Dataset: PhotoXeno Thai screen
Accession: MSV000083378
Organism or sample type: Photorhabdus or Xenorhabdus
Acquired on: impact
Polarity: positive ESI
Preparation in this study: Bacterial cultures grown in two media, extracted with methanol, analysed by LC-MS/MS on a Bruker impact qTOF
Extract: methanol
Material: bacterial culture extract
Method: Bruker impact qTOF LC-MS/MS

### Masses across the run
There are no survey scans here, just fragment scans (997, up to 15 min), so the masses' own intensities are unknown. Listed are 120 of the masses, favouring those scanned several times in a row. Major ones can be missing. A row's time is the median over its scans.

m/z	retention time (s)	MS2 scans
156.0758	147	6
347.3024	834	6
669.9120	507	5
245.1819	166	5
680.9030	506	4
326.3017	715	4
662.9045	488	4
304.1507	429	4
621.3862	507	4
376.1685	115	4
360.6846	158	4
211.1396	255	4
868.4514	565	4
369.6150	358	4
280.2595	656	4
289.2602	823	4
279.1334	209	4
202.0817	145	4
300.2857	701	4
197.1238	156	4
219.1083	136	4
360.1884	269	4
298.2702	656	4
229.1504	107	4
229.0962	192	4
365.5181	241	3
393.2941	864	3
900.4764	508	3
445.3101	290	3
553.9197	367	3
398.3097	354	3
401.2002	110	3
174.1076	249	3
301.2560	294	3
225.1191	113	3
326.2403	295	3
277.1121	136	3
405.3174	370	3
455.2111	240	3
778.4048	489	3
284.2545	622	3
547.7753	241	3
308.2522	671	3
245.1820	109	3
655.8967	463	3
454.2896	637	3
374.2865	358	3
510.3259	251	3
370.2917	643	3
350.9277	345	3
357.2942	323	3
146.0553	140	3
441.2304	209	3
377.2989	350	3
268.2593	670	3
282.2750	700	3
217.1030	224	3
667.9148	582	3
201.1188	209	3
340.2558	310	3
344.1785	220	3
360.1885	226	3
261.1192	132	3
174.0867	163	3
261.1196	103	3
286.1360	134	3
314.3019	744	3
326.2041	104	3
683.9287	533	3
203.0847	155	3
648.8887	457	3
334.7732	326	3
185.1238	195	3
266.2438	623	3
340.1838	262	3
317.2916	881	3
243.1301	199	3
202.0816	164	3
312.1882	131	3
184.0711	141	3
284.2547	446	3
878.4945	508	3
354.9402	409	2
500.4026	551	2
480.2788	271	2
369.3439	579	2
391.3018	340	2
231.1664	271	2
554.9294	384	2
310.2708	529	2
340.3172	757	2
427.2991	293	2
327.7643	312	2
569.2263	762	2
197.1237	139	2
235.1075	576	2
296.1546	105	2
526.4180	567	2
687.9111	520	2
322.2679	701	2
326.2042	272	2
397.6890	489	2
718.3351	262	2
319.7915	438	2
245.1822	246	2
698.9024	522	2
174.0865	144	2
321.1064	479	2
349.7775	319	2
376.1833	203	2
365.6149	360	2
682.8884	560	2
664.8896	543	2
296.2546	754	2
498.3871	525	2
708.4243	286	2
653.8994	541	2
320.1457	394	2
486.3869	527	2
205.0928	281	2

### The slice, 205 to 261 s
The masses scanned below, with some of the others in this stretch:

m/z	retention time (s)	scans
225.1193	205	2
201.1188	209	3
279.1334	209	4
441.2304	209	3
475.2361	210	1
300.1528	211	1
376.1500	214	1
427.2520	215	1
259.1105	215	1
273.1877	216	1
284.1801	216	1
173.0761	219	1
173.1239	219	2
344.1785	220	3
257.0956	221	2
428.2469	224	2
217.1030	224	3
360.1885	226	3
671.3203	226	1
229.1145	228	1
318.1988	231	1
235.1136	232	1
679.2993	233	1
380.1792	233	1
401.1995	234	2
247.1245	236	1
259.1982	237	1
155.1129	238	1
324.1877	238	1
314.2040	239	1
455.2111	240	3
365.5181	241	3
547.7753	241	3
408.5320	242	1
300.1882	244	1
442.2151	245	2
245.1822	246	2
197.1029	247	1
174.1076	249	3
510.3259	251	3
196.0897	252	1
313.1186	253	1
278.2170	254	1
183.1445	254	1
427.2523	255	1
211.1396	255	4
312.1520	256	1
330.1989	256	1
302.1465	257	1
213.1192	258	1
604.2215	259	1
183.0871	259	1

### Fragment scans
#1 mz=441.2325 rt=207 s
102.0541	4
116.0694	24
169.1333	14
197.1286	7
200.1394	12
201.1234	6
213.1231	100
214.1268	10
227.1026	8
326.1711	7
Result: Ion C20H33N4O7+, likely [M+H]+ of C20H32N4O7; structure open.
Fragment ions:
  m/z 102.0541 C4H8NO2+
  m/z 116.0694 C5H10NO2+
  m/z 169.1333 C9H17N2O+
  m/z 197.1286 C10H17N2O2+
  m/z 200.1394 C9H18N3O2+
  m/z 201.1234 C9H17N2O3+
  m/z 213.1231 C10H17N2O3+
  m/z 326.1711 C15H24N3O5+

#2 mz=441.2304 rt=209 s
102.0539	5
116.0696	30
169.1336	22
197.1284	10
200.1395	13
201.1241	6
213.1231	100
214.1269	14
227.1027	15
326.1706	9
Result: Ion C20H33N4O7+, likely [M+H]+ of C20H32N4O7; structure open.
Fragment ions:
  m/z 102.0539 C4H8NO2+
  m/z 116.0696 C5H10NO2+
  m/z 169.1336 C9H17N2O+
  m/z 197.1284 C10H17N2O2+
  m/z 213.1231 C10H17N2O3+
  m/z 326.1706 C15H24N3O5+

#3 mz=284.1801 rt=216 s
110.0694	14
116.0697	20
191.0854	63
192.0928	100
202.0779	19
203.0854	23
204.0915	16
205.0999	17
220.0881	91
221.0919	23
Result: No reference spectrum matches. No formula scored well. Fragments with one fitting formula: 116.0697 C5H10NO2+.

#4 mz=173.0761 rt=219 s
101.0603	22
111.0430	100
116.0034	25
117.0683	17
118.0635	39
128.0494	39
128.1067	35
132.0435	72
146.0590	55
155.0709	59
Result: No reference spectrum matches. No formula scored well.

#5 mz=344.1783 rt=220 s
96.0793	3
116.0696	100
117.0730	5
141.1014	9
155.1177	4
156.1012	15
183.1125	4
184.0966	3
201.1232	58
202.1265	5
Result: Ion C15H26N3O6+, likely [M+H]+ of C15H25N3O6; structure open.
Ranked candidates for C15H25N3O6 [M+H]+:
  0.28 Asp-Ile-Pro, CCC(C)C(NC(=O)C(N)CC(=O)O)C(=O)N1CCCC1C(=O)O
  0.05 Asp-Leu-Pro, CC(C)CC(NC(=O)C(N)CC(=O)O)C(=O)N1CCCC1C(=O)O
  0.67 something else
Fragment ions:
  m/z 116.0696 C5H10NO2+
  m/z 141.1014 C7H13N2O+
  m/z 156.1012 C8H14NO2+
  m/z 201.1232 C9H17N2O3+

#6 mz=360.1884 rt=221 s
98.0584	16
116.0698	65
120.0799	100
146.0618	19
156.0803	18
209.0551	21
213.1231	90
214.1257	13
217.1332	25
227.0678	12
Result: [M+H]+ of C19H25N3O4; probably Phe-Pro-Pro, NC(Cc1ccccc1)C(=O)N1CCCC1C(=O)N1CCCC1C(=O)O or a near isomer.
Fragment ions:
  m/z 98.0584 C5H8NO+
  m/z 116.0698 C5H10NO2+
  m/z 120.0799 C8H10N+
  m/z 156.0803 C11H10N+
  m/z 209.0551 C9H9N2O4+
  m/z 213.1231 C10H17N2O3+
  m/z 217.1332 C13H17N2O+
  m/z 227.0678 C14H11O3+

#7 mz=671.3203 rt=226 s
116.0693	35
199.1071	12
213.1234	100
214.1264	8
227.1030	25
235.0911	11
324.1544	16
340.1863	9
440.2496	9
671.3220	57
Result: Ion C29H47N6O12+, likely [M+H]+ of C29H46N6O12; structure open.
Fragment ions:
  m/z 116.0693 C5H10NO2+
  m/z 199.1071 C9H15N2O3+
  m/z 213.1234 C10H17N2O3+
  m/z 671.3220 C29H47N6O12+ precursor

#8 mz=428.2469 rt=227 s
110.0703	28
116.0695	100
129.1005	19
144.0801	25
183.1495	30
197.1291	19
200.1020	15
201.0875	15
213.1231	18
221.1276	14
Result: Ion C19H34N5O6+, likely [M+H]+ of C19H33N5O6; structure open. This scan alone may not settle the call.
Fragment ions:
  m/z 110.0703 C5H8N3+
  m/z 116.0695 C5H10NO2+
  m/z 144.0801 C10H10N+
  m/z 183.1495 C10H19N2O+
  m/z 200.1020 C8H14N3O3+
  m/z 213.1231 C10H17N2O3+
  m/z 221.1276 C12H17N2O2+

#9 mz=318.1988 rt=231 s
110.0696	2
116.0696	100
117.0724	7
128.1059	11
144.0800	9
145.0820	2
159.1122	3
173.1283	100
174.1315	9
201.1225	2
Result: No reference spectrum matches. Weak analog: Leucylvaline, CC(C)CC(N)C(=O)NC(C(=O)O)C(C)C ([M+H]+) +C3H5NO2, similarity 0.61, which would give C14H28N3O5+. Tentative formulas, best first: C14H28N3O5+, score 0.14. Fragments with one fitting formula: 116.0696 C5H10NO2+.

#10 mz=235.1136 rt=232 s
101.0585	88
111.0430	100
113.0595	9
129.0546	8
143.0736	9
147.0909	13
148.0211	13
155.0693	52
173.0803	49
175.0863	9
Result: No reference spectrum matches. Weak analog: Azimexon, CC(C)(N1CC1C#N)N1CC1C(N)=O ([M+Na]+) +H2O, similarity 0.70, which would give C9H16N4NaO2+. Tentative formulas, best first: C10H19O6+, score 0.44.

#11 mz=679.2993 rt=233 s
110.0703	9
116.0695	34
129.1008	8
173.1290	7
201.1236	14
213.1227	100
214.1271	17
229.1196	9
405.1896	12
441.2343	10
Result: Ion formula probably C32H44N6NaO9+. This ion alone may not settle the call.
Fragment ions:
  m/z 110.0703 C5H8N3+
  m/z 116.0695 C5H10NO2+

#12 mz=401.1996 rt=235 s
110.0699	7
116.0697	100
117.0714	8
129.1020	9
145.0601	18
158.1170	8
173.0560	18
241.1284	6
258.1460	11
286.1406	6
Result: Ion C17H29N4O7+, likely [M+H]+ of C17H28N4O7; structure open.
Fragment ions:
  m/z 110.0699 C5H8N3+
  m/z 116.0697 C5H10NO2+
  m/z 145.0601 C5H9N2O3+
  m/z 158.1170 C8H16NO2+
  m/z 173.0560 C6H9N2O4+

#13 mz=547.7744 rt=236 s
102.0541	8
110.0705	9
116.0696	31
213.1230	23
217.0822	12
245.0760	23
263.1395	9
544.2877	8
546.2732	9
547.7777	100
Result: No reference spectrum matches. No formula scored well. Fragments with one fitting formula: 116.0696 C5H10NO2+, 102.0541 C4H8NO2+.

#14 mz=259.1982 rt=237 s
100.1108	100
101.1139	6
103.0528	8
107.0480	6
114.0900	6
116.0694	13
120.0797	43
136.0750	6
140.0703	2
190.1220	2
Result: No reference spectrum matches. Tentative formulas, best first: C13H27N2O3+, score 0.25. Fragments with one fitting formula: 116.0694 C5H10NO2+, 100.1108 C6H14N+.

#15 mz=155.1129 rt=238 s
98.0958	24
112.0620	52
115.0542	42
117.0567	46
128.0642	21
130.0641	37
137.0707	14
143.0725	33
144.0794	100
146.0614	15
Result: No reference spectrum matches. No formula scored well.

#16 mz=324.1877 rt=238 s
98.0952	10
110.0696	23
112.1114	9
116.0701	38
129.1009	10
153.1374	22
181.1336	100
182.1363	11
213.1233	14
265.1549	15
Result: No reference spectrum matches. No formula scored well. Fragments with one fitting formula: 116.0701 C5H10NO2+, 112.1114 C7H14N+, 98.0952 C6H12N+.

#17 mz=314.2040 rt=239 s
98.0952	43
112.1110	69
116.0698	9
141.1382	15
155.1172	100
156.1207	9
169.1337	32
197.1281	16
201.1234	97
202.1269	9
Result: Ion C15H28N3O4+, likely [M+H]+ of C15H27N3O4; structure open.
Fragment ions:
  m/z 98.0952 C6H12N+
  m/z 112.1110 C7H14N+
  m/z 116.0698 C5H10NO2+
  m/z 141.1382 C8H17N2+
  m/z 155.1172 C8H15N2O+
  m/z 169.1337 C9H17N2O+
  m/z 197.1281 C10H17N2O2+
  m/z 201.1234 C9H17N2O3+

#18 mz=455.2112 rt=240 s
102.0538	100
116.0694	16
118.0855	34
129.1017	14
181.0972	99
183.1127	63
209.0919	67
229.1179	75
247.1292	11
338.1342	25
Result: Composition C20H31N4O8+; not identified further.
Fragment ions:
  m/z 102.0538 C4H8NO2+
  m/z 116.0694 C5H10NO2+
  m/z 118.0855 C5H12NO2+
  m/z 181.0972 C9H13N2O2+
  m/z 183.1127 C9H15N2O2+
  m/z 209.0919 C10H13N2O3+
  m/z 229.1179 C10H17N2O4+
  m/z 338.1342 C15H20N3O6+

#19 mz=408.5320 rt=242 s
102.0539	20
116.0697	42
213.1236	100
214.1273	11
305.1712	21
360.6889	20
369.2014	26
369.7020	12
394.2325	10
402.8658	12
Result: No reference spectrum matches. No formula scored well. Fragments with one fitting formula: 116.0697 C5H10NO2+, 102.0539 C4H8NO2+.

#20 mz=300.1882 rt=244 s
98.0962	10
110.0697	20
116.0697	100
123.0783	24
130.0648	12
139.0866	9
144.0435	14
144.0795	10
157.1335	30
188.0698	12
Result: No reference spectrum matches. No formula scored well. Fragments with one fitting formula: 116.0697 C5H10NO2+, 98.0962 C6H12N+.

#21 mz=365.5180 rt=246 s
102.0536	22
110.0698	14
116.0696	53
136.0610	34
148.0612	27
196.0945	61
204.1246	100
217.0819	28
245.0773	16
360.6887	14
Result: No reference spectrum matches. No formula scored well. Fragments with one fitting formula: 116.0696 C5H10NO2+, 102.0536 C4H8NO2+.

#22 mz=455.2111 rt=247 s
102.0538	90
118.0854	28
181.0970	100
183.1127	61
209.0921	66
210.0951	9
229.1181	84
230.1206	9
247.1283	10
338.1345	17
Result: Composition C20H31N4O8+; not identified further.
Fragment ions:
  m/z 102.0538 C4H8NO2+
  m/z 118.0854 C5H12NO2+
  m/z 181.0970 C9H13N2O2+
  m/z 183.1127 C9H15N2O2+
  m/z 209.0921 C10H13N2O3+
  m/z 229.1181 C10H17N2O4+
  m/z 247.1283 C10H19N2O5+
  m/z 338.1345 C15H20N3O6+

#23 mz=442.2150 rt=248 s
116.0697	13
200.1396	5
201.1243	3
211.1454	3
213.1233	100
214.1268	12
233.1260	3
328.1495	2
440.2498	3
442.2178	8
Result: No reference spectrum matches. Tentative formulas, best first: C20H32N3O8+, score 0.10. Fragments with one fitting formula: 116.0697 C5H10NO2+.

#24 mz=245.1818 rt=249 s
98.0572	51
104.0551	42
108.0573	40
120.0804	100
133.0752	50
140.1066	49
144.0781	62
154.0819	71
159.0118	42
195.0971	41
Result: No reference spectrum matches. No formula scored well.

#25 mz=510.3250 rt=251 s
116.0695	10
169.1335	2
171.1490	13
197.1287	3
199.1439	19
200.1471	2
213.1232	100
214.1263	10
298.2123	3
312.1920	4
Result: [M+H]+ of C25H43N5O6; probably CC(C)C(N)C(=O)NC(C(=O)NC(C(=O)N1CCCC1C(=O)N1CCCC1C(=O)O)C(C)C)C(C)C or a near isomer.
Fragment ions:
  m/z 116.0695 C5H10NO2+
  m/z 171.1490 C9H19N2O+
  m/z 199.1439 C10H19N2O2+
  m/z 213.1232 C10H17N2O3+
  m/z 312.1920 C15H26N3O4+

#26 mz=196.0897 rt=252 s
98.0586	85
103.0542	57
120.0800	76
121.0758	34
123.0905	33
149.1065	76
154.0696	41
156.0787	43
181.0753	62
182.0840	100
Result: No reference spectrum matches. No formula scored well.

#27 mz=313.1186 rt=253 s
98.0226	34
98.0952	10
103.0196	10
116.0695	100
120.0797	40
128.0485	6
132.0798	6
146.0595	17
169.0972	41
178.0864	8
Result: Ion C14H21N2O4S+, likely [M+H]+ of C14H20N2O4S; structure open. This scan alone may not settle the call.
Fragment ions:
  m/z 98.0226 C4H4NO2+
  m/z 98.0952 C6H12N+
  m/z 103.0196 C4H7OS+
  m/z 116.0695 C5H10NO2+
  m/z 120.0797 C8H10N+
  m/z 128.0485 C9H6N+
  m/z 132.0798 C9H10N+
  m/z 146.0595 C9H8NO+
  m/z 169.0972 C8H13N2O2+
  m/z 178.0864 C10H12NO2+

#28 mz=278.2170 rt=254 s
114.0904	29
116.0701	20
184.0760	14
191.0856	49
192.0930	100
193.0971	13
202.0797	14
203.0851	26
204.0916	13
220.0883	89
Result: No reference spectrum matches. No formula scored well.

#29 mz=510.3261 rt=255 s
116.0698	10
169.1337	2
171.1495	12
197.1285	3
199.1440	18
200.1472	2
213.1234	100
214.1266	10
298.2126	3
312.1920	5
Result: [M+H]+ of C25H43N5O6; probably CC(C)C(N)C(=O)NC(C(=O)NC(C(=O)N1CCCC1C(=O)N1CCCC1C(=O)O)C(C)C)C(C)C or a near isomer.
Fragment ions:
  m/z 116.0698 C5H10NO2+
  m/z 171.1495 C9H19N2O+
  m/z 199.1440 C10H19N2O2+
  m/z 213.1234 C10H17N2O3+
  m/z 312.1920 C15H26N3O4+

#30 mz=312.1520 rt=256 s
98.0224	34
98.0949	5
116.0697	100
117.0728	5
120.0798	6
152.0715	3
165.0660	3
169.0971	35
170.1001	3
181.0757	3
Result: Ion C14H22N3O5+, likely [M+H]+ of C14H21N3O5; structure open. Class: Carboxylic acids and derivatives.
Fragment ions:
  m/z 98.0224 C4H4NO2+
  m/z 98.0949 C6H12N+
  m/z 116.0697 C5H10NO2+
  m/z 120.0798 C8H10N+
  m/z 169.0971 C8H13N2O2+

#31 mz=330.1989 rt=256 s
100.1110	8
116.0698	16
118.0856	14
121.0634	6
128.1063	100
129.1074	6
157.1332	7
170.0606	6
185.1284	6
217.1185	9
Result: Ion formula probably C15H28N3O5+.
Fragment ions:
  m/z 100.1110 C6H14N+
  m/z 116.0698 C5H10NO2+
  m/z 118.0856 C5H12NO2+
  m/z 121.0634 C8H9O+
  m/z 128.1063 C7H14NO+
  m/z 157.1332 C8H17N2O+
  m/z 170.0606 C11H8NO+
  m/z 185.1284 C9H17N2O2+

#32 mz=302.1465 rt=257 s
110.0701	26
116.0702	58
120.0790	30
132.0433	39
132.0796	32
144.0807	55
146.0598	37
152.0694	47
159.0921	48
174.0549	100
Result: Tentatively trp-pro, NC(Cc1c[nH]c2ccccc12)C(=O)N1CCCC1C(=O)O or a related isomer (C16H19N3O3, [M+H]+). This scan alone may not settle the call.
Fragment ions:
  m/z 110.0701 C5H8N3+
  m/z 116.0702 C5H10NO2+
  m/z 120.0790 C8H10N+
  m/z 132.0433 C8H6NO+
  m/z 132.0796 C9H10N+
  m/z 144.0807 C10H10N+
  m/z 146.0598 C9H8NO+
  m/z 152.0694 C8H10NO2+
  m/z 159.0921 C10H11N2+
  m/z 174.0549 C10H8NO2+

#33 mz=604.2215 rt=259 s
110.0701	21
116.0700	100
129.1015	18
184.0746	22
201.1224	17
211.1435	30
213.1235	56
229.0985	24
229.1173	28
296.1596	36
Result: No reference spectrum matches. No formula scored well. Fragments with one fitting formula: 116.0700 C5H10NO2+.

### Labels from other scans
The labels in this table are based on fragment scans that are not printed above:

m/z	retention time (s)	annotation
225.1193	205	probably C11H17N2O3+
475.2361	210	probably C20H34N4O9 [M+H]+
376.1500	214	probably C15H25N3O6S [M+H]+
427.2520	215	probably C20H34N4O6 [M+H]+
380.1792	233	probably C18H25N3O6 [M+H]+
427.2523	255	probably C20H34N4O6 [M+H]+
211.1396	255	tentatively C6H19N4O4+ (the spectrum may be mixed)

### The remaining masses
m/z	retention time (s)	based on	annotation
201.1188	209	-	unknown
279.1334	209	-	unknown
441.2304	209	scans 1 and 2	probably C20H32N4O7 [M+H]+
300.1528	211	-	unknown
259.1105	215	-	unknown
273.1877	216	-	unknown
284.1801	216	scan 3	unknown
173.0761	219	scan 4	unknown
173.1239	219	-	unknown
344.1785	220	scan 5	probably C15H25N3O6 [M+H]+
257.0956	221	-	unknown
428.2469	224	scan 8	probably C19H33N5O6 [M+H]+
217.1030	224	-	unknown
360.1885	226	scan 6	likely Phe-Pro-Pro or an isomer, C19H25N3O4 [M+H]+
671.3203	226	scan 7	probably C29H46N6O12 [M+H]+
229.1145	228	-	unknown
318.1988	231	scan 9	unknown
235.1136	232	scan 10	unknown
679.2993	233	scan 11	tentatively C32H44N6NaO9+
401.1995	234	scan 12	probably C17H28N4O7 [M+H]+
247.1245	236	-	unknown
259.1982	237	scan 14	unknown
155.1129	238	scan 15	unknown
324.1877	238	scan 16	unknown
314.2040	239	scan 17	probably C15H27N3O4 [M+H]+
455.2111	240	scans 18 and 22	C20H31N4O8+
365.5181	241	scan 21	unknown
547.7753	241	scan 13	unknown
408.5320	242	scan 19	unknown
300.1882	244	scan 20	unknown
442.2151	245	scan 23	unknown
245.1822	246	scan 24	unknown
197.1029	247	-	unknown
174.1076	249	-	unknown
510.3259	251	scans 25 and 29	likely CC(C)C(N)C(=O)NC(C(=O)NC(C(=O)N1CCCC1C(=O)N1CCCC1C(=O)O)C(C)C)C(C)C or an isomer, C25H43N5O6 [M+H]+
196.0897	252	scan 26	unknown
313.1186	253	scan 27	probably C14H20N2O4S [M+H]+
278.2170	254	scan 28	unknown
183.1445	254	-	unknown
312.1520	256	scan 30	probably C14H21N3O5 [M+H]+
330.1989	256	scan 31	tentatively C15H28N3O5+
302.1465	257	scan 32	tentatively trp-pro or an isomer, C16H19N3O3 [M+H]+
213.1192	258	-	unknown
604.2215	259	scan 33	unknown
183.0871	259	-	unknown